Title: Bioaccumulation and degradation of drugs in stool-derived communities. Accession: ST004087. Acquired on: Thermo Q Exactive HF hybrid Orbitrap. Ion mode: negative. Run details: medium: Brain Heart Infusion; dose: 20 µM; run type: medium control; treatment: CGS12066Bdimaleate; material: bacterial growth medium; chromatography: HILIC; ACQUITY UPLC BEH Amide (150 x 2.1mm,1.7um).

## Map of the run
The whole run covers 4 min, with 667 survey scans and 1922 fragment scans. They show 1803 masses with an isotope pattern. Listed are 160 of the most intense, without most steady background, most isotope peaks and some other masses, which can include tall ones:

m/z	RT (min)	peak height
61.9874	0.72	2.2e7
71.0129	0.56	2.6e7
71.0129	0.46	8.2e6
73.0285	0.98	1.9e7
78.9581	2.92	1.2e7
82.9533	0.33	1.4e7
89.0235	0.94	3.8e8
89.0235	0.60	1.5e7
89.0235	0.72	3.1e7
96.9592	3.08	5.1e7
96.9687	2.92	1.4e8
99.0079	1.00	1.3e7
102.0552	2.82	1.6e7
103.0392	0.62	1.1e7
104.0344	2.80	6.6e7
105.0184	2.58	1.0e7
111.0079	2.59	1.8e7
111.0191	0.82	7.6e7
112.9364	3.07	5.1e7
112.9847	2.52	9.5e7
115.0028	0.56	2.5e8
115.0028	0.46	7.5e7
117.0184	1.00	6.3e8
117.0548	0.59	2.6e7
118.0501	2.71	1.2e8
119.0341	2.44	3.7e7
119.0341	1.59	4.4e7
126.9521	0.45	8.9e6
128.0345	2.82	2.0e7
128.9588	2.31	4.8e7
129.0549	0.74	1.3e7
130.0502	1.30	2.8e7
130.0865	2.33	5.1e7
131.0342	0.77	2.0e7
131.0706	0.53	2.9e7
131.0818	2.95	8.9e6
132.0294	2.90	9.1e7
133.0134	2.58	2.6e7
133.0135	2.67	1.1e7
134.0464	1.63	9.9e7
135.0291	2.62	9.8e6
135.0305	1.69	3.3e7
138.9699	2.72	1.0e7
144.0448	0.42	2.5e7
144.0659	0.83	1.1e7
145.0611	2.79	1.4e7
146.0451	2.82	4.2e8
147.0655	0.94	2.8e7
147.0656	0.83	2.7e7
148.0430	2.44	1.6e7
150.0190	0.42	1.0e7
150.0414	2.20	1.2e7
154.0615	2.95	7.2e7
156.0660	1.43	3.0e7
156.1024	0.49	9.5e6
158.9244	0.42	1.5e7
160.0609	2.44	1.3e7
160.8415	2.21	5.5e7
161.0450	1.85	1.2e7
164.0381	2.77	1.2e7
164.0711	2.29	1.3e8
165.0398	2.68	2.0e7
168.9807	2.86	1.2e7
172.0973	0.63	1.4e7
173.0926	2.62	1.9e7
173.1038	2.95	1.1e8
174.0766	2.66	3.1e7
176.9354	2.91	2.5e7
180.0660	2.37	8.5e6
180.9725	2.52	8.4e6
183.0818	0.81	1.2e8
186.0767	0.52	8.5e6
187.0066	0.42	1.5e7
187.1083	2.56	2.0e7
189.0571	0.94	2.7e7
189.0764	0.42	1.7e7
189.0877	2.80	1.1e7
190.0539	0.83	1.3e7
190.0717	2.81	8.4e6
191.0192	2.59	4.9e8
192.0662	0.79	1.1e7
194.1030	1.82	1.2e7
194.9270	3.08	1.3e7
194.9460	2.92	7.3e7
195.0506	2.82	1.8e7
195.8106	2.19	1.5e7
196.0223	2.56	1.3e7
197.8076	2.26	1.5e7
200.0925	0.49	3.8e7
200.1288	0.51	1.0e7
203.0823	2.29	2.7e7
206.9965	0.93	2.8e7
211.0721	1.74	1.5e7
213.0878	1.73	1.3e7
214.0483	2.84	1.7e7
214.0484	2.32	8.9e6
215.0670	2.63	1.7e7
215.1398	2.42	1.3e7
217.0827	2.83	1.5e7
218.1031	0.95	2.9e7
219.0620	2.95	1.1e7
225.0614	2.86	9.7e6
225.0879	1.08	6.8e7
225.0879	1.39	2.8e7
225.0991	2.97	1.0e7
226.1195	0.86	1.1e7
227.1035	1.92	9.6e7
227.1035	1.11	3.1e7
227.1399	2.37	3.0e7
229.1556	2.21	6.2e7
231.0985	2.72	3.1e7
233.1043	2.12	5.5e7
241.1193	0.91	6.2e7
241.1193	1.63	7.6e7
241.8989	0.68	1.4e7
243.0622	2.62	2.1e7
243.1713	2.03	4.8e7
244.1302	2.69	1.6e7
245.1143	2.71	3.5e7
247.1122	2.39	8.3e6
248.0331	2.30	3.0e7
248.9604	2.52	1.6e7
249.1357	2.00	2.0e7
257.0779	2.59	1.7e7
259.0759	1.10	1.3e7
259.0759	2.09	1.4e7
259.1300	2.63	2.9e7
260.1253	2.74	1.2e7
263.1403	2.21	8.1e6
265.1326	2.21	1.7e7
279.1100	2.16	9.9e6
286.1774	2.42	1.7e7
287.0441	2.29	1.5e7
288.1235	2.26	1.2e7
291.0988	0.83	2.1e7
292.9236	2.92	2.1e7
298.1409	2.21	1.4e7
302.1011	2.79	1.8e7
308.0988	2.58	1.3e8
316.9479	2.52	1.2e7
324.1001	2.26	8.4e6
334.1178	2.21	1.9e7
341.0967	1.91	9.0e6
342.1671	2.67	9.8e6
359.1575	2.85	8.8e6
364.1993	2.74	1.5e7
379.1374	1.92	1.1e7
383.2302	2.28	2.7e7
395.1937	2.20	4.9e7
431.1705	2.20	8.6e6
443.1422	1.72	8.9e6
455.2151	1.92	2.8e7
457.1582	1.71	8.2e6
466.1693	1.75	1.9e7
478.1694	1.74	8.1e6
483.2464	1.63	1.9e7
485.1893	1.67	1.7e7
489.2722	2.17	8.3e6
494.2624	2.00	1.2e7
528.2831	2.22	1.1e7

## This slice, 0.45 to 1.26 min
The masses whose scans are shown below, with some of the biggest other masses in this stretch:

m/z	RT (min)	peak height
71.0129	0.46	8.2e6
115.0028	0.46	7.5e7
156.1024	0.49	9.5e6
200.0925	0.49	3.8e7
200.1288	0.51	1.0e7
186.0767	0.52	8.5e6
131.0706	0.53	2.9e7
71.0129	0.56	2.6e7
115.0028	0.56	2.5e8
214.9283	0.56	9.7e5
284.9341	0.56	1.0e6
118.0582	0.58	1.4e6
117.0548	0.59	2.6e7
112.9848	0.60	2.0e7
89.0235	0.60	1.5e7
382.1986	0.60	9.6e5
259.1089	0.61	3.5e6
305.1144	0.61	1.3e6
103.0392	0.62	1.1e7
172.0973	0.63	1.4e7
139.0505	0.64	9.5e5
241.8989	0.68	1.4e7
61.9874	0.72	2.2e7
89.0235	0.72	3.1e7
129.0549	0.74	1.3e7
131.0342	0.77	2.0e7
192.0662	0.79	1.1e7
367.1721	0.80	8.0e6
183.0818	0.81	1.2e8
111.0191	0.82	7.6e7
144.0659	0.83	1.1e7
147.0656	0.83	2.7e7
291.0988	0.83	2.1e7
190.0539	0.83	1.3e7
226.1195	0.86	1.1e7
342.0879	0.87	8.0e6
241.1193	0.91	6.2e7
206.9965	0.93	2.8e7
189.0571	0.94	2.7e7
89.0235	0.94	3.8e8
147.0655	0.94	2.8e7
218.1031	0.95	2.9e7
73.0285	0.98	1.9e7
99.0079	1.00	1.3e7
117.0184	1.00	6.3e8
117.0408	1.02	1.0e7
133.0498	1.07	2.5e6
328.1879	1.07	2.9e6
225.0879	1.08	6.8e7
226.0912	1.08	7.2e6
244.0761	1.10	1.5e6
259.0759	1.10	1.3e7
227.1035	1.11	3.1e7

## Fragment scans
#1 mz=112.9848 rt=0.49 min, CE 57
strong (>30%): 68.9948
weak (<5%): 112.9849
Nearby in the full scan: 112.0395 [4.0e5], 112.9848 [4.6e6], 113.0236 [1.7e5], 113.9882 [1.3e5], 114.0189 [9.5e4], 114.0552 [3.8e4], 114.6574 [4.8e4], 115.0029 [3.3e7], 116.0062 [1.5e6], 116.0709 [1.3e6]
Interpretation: [M-H]- of C2HF3O2, probably Trifluoroacetic acid, O=C(O)C(F)(F)F. (p = 0.77). Likely class: Carboxylic acids and derivatives. A better scan would help confirm this.
Peaks: 112.9849 precursor | 68.9948 CF3- (CO2 lost)
Possible structures for C2HF3O2 [M-H]- (probability): 0.77 Trifluoroacetic acid, O=C(O)C(F)(F)F | 0.23 other

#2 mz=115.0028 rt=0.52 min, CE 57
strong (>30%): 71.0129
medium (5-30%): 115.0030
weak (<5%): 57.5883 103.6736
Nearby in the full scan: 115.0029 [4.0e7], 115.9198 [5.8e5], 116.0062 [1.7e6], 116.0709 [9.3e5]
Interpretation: Ion formula C4H3O4-; adduct and structure open. A better scan would help confirm this. (p = 0.98).
Peaks: 115.0030 precursor | 71.0129 C3H3O2- (CO2 lost)

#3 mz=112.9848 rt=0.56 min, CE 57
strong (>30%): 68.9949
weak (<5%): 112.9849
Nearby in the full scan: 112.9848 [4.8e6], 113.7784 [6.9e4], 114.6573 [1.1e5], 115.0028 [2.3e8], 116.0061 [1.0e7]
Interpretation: [M-H]- of C2HF3O2, probably Trifluoroacetic acid, O=C(O)C(F)(F)F. (p = 0.78). Likely class: Carboxylic acids and derivatives. A better scan would help confirm this.
Peaks: 112.9849 precursor | 68.9949 CF3- (CO2 lost)
Possible structures for C2HF3O2 [M-H]- (probability): 0.78 Trifluoroacetic acid, O=C(O)C(F)(F)F | 0.22 other

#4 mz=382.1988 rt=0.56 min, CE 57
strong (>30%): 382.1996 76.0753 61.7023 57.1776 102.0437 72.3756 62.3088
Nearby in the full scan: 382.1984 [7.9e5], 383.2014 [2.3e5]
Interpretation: Ion formula C18H28N3O6-; adduct and structure open. A better scan would help confirm this.

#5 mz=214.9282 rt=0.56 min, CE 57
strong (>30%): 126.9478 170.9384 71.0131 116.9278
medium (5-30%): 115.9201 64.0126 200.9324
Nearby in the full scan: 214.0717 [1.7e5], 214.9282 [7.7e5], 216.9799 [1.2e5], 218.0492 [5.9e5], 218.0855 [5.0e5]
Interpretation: Likely inorganic or metal-containing ion. (p = 0.80)

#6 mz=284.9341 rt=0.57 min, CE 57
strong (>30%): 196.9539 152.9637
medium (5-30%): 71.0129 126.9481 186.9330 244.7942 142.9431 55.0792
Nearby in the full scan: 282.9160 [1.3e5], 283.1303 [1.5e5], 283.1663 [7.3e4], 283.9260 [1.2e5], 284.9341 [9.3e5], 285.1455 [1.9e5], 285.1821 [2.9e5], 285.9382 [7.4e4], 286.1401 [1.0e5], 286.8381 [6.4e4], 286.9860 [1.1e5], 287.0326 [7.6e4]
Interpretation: Likely inorganic or metal-containing ion. (p = 0.65)

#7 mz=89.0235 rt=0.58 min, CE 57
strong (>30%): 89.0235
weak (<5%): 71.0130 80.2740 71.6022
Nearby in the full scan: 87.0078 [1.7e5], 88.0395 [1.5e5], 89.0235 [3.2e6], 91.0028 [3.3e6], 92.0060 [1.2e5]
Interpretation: Ion formula C3H5O3-; adduct and structure open. A better scan would help confirm this.

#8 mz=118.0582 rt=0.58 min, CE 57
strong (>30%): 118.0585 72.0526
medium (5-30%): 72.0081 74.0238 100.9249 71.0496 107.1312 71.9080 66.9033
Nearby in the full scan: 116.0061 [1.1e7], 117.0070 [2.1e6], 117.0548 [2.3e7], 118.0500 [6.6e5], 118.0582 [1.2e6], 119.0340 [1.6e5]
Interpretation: Best ion formula, uncertain: C5H9O3-. The selected precursor is its M+1 isotope peak.

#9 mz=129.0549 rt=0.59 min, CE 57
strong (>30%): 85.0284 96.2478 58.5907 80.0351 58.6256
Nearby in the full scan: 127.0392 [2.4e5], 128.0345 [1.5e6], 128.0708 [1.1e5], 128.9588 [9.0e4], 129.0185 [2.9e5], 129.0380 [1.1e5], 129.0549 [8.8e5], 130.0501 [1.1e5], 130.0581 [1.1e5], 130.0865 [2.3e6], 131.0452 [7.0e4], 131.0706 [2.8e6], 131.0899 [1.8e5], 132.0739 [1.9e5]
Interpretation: Ion formula C6H9O3-; adduct and structure open. A better scan would help confirm this. Much of the strong signal is not assigned to this ion.

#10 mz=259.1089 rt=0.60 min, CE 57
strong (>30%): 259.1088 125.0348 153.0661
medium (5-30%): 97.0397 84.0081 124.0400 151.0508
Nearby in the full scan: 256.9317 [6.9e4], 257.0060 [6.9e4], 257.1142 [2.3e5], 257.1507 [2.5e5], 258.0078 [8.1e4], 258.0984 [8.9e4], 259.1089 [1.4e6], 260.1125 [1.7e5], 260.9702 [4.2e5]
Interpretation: Neutral formula C14H16N2O3 ([M-H]-); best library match cyclo(tyrosyl-prolyl), SMILES O=C1C(Cc2ccc(O)cc2)N=C(O)C2CCCN12. Belongs to Carboxylic acids and derivatives.
Peaks: 259.1088 precursor | 153.0661 C7H9N2O2- (*C1N=C(O)C2CCCN2C1=O) | 125.0348 C5H5N2O2- (C9H10O lost) | 124.0400 C6H6NO2- (C8H9NO lost) | 97.0397 C4H5N2O- (C10H10O2 lost) | 84.0081 C3H2NO2- (C11H13NO lost)

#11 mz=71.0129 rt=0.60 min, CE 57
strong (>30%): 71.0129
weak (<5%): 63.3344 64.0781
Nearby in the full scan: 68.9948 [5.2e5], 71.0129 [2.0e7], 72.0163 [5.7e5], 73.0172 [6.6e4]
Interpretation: Appears at about the same time as scan 2, which has this ion among its fragments, so it may be a piece broken off in the ion source. Going by this scan only: Ion formula C3H3O2-; adduct and structure open. Possibly formed in the source.

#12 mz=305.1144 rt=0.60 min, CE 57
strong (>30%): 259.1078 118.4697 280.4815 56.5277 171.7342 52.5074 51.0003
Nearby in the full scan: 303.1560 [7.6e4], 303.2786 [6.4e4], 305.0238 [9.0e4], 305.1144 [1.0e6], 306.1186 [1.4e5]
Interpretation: Comes out with scan 10, and the two masses fit one molecule, C14H16N2O3, as [M-H]- there and [M+HCOO]- here. The ion is then C15H17N2O5-.

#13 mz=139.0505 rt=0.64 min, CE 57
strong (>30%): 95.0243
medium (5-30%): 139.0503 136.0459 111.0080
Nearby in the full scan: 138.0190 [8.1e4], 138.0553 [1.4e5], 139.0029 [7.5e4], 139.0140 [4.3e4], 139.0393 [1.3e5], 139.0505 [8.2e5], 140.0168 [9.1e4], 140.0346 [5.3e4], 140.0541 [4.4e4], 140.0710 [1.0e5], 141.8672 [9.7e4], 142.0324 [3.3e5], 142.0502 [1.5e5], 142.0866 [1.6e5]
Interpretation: Ion C6H7N2O2-, likely [M-H]- of C6H8N2O2; structure open. (p = 0.82).
Peaks: 139.0503 precursor | 95.0243 C4H3N2O- (C2H4O lost)

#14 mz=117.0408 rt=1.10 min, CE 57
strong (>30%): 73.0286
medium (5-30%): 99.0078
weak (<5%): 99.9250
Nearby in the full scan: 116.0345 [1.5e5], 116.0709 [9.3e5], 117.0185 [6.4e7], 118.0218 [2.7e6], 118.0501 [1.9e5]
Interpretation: Best ion formula, uncertain: C2H5N4O2-. A better scan would help confirm this. (p = 0.75) The spectrum may be mixed.
Possible structures for C2H6N4O2 [M-H]- (probability): 0.18 Biurea, NC(=O)NNC(N)=O | 0.82 other

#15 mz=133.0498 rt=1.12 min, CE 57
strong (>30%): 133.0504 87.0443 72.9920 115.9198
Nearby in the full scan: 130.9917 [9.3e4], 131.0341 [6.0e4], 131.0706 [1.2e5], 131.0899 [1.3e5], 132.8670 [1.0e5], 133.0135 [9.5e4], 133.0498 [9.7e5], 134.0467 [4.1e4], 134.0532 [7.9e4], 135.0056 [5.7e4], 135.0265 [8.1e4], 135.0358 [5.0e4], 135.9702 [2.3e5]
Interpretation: Best ion formula, uncertain: C5H9O4-. (p = 0.88).
Peaks: 133.0504 precursor | 87.0443 C4H7O2- (CH2O2 lost) | 72.9920 C2HO3- (C3H8O lost)

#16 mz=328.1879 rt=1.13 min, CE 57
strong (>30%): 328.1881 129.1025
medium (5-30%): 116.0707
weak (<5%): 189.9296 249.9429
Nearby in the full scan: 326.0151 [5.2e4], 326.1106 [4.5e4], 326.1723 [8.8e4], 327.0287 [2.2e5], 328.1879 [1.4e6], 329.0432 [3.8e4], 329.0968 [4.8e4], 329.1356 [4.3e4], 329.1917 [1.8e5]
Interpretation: Ion formula C15H26N3O5-; adduct and structure open. A better scan would help confirm this. (p = 0.92).
Peaks: 328.1881 precursor | 129.1025 C6H13N2O- (C9H13NO4 lost) | 116.0707 C5H10NO2-

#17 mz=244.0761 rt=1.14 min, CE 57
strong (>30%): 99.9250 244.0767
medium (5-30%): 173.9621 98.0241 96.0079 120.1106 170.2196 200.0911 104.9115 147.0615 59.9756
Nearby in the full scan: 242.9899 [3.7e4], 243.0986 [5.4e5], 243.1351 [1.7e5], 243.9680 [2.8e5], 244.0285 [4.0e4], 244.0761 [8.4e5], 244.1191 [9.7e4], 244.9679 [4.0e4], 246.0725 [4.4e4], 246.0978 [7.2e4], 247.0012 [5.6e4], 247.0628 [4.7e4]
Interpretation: Best ion formula, uncertain: C9H14N3O3S-. A better scan would help confirm this. Much of the strong signal is not assigned to this ion.

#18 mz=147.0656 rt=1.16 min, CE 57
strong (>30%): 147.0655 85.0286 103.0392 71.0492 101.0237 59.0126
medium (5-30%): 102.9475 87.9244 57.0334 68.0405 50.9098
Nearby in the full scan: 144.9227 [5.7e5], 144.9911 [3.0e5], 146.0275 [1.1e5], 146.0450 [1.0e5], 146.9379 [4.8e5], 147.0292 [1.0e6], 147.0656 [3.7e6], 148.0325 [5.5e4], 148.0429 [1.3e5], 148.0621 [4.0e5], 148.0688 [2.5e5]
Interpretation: Best ion formula, uncertain: C6H11O4-. (p = 0.88).
Peaks: 147.0655 precursor | 103.0392 C4H7O3- (C2H4O lost) | 101.0237 C4H5O3- (C2H6O lost) | 85.0286 C4H5O2- (C2H6O2 lost) | 71.0492 C4H7O- (C2H4O3 lost) | 59.0126 C2H3O2- (C4H8O2 lost) | 57.0334 C3H5O- (C3H6O3 lost)

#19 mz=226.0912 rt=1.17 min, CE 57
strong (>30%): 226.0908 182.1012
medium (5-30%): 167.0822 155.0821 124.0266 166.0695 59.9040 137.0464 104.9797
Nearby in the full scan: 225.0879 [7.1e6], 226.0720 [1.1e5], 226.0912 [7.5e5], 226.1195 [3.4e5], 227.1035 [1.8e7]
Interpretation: Best ion formula, uncertain: C7H16NO7-. A better scan would help confirm this.

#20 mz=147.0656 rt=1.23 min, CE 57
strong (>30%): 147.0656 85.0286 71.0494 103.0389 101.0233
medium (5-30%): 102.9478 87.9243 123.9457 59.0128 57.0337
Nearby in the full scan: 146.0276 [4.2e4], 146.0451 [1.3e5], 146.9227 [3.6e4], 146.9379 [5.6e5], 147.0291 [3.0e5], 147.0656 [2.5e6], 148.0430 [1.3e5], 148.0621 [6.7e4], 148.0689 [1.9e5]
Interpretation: Best ion formula, uncertain: C6H11O4-. (p = 0.88).
Peaks: 147.0656 precursor | 103.0389 C4H7O3- (C2H4O lost) | 101.0233 C4H5O3- (C2H6O lost) | 85.0286 C4H5O2- (C2H6O2 lost) | 71.0494 C4H7O- (C2H4O3 lost) | 59.0128 C2H3O2- (C4H8O2 lost) | 57.0337 C3H5O- (C3H6O3 lost)

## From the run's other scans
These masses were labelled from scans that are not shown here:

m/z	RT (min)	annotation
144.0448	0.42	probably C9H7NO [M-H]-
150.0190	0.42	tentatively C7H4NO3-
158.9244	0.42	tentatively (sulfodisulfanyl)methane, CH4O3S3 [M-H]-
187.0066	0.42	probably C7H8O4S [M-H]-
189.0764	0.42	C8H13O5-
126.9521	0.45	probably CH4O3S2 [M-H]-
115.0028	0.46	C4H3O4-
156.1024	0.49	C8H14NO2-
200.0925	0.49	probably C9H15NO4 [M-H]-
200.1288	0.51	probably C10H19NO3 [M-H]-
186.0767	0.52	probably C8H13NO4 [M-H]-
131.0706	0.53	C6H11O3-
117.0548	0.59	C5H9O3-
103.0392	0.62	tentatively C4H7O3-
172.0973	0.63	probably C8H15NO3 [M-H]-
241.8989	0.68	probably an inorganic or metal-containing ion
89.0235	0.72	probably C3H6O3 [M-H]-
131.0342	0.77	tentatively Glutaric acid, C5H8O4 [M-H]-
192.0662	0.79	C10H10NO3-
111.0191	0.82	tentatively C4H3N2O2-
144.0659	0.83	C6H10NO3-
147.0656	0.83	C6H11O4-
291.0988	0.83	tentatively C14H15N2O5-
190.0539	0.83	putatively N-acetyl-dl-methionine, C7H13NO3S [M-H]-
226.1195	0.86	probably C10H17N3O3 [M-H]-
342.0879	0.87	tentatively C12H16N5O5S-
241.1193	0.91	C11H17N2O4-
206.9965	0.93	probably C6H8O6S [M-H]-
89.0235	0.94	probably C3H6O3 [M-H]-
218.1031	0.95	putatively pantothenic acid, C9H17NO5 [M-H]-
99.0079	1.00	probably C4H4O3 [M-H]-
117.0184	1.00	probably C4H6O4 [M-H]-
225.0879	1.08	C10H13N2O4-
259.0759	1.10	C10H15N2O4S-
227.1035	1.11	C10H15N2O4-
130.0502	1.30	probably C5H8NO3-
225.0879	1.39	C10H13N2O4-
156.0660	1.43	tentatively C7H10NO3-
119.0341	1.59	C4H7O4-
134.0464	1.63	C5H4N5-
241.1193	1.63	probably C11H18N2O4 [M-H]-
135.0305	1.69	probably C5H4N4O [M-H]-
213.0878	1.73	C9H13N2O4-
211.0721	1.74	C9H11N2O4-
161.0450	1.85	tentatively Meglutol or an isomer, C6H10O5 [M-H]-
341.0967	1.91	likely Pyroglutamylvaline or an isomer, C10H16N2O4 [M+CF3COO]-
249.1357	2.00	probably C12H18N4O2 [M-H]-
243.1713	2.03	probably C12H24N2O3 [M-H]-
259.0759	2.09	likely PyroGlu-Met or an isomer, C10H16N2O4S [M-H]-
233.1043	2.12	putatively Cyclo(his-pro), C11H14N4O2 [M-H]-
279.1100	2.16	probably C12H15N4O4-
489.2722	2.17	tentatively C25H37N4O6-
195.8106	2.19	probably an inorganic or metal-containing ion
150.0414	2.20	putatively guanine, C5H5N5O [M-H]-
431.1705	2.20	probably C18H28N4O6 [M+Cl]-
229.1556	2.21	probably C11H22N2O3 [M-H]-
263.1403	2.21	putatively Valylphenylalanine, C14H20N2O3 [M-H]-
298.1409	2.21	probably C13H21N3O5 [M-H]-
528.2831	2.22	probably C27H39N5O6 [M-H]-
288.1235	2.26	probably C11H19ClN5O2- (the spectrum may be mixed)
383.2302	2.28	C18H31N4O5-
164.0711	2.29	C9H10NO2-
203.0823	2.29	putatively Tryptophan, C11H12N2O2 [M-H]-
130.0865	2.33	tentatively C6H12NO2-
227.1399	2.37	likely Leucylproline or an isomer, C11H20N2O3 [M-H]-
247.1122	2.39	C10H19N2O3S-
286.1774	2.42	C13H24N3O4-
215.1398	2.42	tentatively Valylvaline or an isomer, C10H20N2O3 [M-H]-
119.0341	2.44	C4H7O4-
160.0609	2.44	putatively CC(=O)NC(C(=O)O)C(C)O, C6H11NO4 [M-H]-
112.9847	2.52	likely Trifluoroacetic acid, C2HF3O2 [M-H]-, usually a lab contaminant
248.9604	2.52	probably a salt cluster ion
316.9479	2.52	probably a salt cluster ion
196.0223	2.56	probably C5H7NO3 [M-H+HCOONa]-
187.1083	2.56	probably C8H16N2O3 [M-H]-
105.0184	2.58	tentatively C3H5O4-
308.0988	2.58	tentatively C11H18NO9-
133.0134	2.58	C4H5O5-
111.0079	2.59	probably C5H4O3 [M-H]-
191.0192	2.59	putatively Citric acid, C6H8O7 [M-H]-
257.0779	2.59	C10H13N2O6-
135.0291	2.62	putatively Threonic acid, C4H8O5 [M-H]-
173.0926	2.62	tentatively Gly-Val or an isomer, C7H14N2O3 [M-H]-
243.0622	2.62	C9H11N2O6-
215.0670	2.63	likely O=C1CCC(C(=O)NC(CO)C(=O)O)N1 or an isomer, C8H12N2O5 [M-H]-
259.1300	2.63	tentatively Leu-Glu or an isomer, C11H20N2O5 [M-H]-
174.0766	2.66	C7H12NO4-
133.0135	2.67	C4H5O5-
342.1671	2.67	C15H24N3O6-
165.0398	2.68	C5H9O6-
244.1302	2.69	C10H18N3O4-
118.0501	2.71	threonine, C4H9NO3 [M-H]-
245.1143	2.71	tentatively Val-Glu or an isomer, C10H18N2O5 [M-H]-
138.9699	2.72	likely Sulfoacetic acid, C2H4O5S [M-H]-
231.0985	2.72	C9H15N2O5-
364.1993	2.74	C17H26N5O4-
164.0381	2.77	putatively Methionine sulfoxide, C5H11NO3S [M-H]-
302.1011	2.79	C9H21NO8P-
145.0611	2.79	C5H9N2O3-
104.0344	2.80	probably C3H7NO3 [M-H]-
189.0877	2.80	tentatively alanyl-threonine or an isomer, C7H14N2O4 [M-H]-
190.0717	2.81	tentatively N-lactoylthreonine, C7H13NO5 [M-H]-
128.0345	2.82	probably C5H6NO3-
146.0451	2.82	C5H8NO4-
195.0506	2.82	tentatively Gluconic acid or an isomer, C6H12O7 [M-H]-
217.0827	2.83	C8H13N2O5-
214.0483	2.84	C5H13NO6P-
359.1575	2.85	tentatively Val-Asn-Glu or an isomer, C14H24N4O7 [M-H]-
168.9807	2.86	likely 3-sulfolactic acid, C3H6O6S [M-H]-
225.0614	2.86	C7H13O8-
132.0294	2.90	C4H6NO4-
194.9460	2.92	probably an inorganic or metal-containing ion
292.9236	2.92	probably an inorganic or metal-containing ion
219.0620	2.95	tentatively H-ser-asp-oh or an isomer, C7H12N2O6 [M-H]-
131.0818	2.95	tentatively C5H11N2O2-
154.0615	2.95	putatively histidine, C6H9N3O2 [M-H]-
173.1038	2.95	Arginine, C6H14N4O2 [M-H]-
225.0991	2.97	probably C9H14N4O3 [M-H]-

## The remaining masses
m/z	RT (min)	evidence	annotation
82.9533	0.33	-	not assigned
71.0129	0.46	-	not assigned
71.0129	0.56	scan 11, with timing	C3H3O2-, probably an in-source fragment of the molecule that gives 115.0028 (C4H3O4-)
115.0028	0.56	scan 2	probably C4H3O4-
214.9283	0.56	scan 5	probably an inorganic or metal-containing ion
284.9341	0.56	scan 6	probably an inorganic or metal-containing ion
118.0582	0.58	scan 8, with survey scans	probably an isotope peak of 117.0548
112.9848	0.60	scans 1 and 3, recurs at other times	likely Trifluoroacetic acid, C2HF3O2 [M-H]-, usually a lab contaminant (perhaps background, or a peak's tail)
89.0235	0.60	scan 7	probably C3H5O3-
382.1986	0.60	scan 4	probably C18H28N3O6-
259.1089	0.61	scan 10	putatively cyclo(tyrosyl-prolyl), C14H16N2O3 [M-H]-
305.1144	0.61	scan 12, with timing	probably [M+HCOO]- of the molecule that gives 259.1089 (putatively cyclo(tyrosyl-prolyl))
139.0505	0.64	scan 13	probably C6H8N2O2 [M-H]-
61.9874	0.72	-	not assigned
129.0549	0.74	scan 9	probably C6H9O3- (the spectrum may be mixed)
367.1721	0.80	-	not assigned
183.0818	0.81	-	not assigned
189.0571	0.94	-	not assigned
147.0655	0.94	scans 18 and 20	tentatively C6H11O4-
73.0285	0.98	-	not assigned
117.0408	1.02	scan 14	tentatively C2H5N4O2- (the spectrum may be mixed)
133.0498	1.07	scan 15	tentatively C5H9O4-
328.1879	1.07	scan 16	probably C15H26N3O5-
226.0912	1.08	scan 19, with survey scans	probably an isotope peak of 225.0879, and not the ion that its scan alone suggests
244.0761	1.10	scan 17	tentatively C9H14N3O3S- (the spectrum may be mixed)
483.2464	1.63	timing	probably [2M-H]- of the molecule that gives 241.1193 (C11H18N2O4)
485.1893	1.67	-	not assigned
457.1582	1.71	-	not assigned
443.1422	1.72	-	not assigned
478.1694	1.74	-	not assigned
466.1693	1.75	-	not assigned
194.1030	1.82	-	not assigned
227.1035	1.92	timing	probably [M-H]- of the molecule that gives 341.0967 (likely Pyroglutamylvaline or an isomer)
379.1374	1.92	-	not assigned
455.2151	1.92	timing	probably [2M-H]- of the molecule that gives 341.0967 (likely Pyroglutamylvaline or an isomer)
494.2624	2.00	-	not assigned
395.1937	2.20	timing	probably [M-H]- of the molecule that gives 431.1705 (C18H28N4O6)
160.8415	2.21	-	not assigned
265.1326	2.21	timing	probably [M+Cl]- of the molecule that gives 229.1556 (C11H22N2O3)
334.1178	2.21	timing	probably [M+Cl]- of the molecule that gives 298.1409 (C13H21N3O5)
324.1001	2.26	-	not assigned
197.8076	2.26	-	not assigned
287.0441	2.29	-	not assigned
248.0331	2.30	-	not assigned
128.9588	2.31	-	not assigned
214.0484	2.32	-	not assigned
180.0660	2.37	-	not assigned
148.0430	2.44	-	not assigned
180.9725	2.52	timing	probably [M-H+HCOONa]- of the molecule that gives 112.9847 (likely Trifluoroacetic acid), usually a lab contaminant
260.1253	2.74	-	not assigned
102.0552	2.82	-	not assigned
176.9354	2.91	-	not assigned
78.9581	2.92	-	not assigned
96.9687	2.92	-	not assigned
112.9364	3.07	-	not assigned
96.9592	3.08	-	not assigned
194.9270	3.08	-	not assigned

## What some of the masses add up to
- At 0.61 min, 2 masses probably come from one molecule, putatively cyclo(tyrosyl-prolyl) (C14H16N2O3): 259.1089 [M-H]- and 305.1144 [M+HCOO]-.
- At 1.63 min, 2 masses probably come from one molecule, C11H18N2O4: 241.1193 [M-H]- and 483.2464 [2M-H]-.
- At 1.91 min, 3 masses probably come from one molecule, likely Pyroglutamylvaline or an isomer (C10H16N2O4): 341.0967 [M+CF3COO]-, 227.1035 [M-H]- and 455.2151 [2M-H]-.
- At 2.20 min, 2 masses probably come from one molecule, C18H28N4O6: 431.1705 [M+Cl]- and 395.1937 [M-H]-.
- At 2.21 min, 2 masses probably come from one molecule, C11H22N2O3: 229.1556 [M-H]- and 265.1326 [M+Cl]-.
- At 2.21 min, 2 masses probably come from one molecule, C13H21N3O5: 298.1409 [M-H]- and 334.1178 [M+Cl]-.
- At 2.52 min, 2 masses probably come from one molecule, likely Trifluoroacetic acid (C2HF3O2), usually a lab contaminant: 112.9847 [M-H]- and 180.9725 [M-H+HCOONa]-.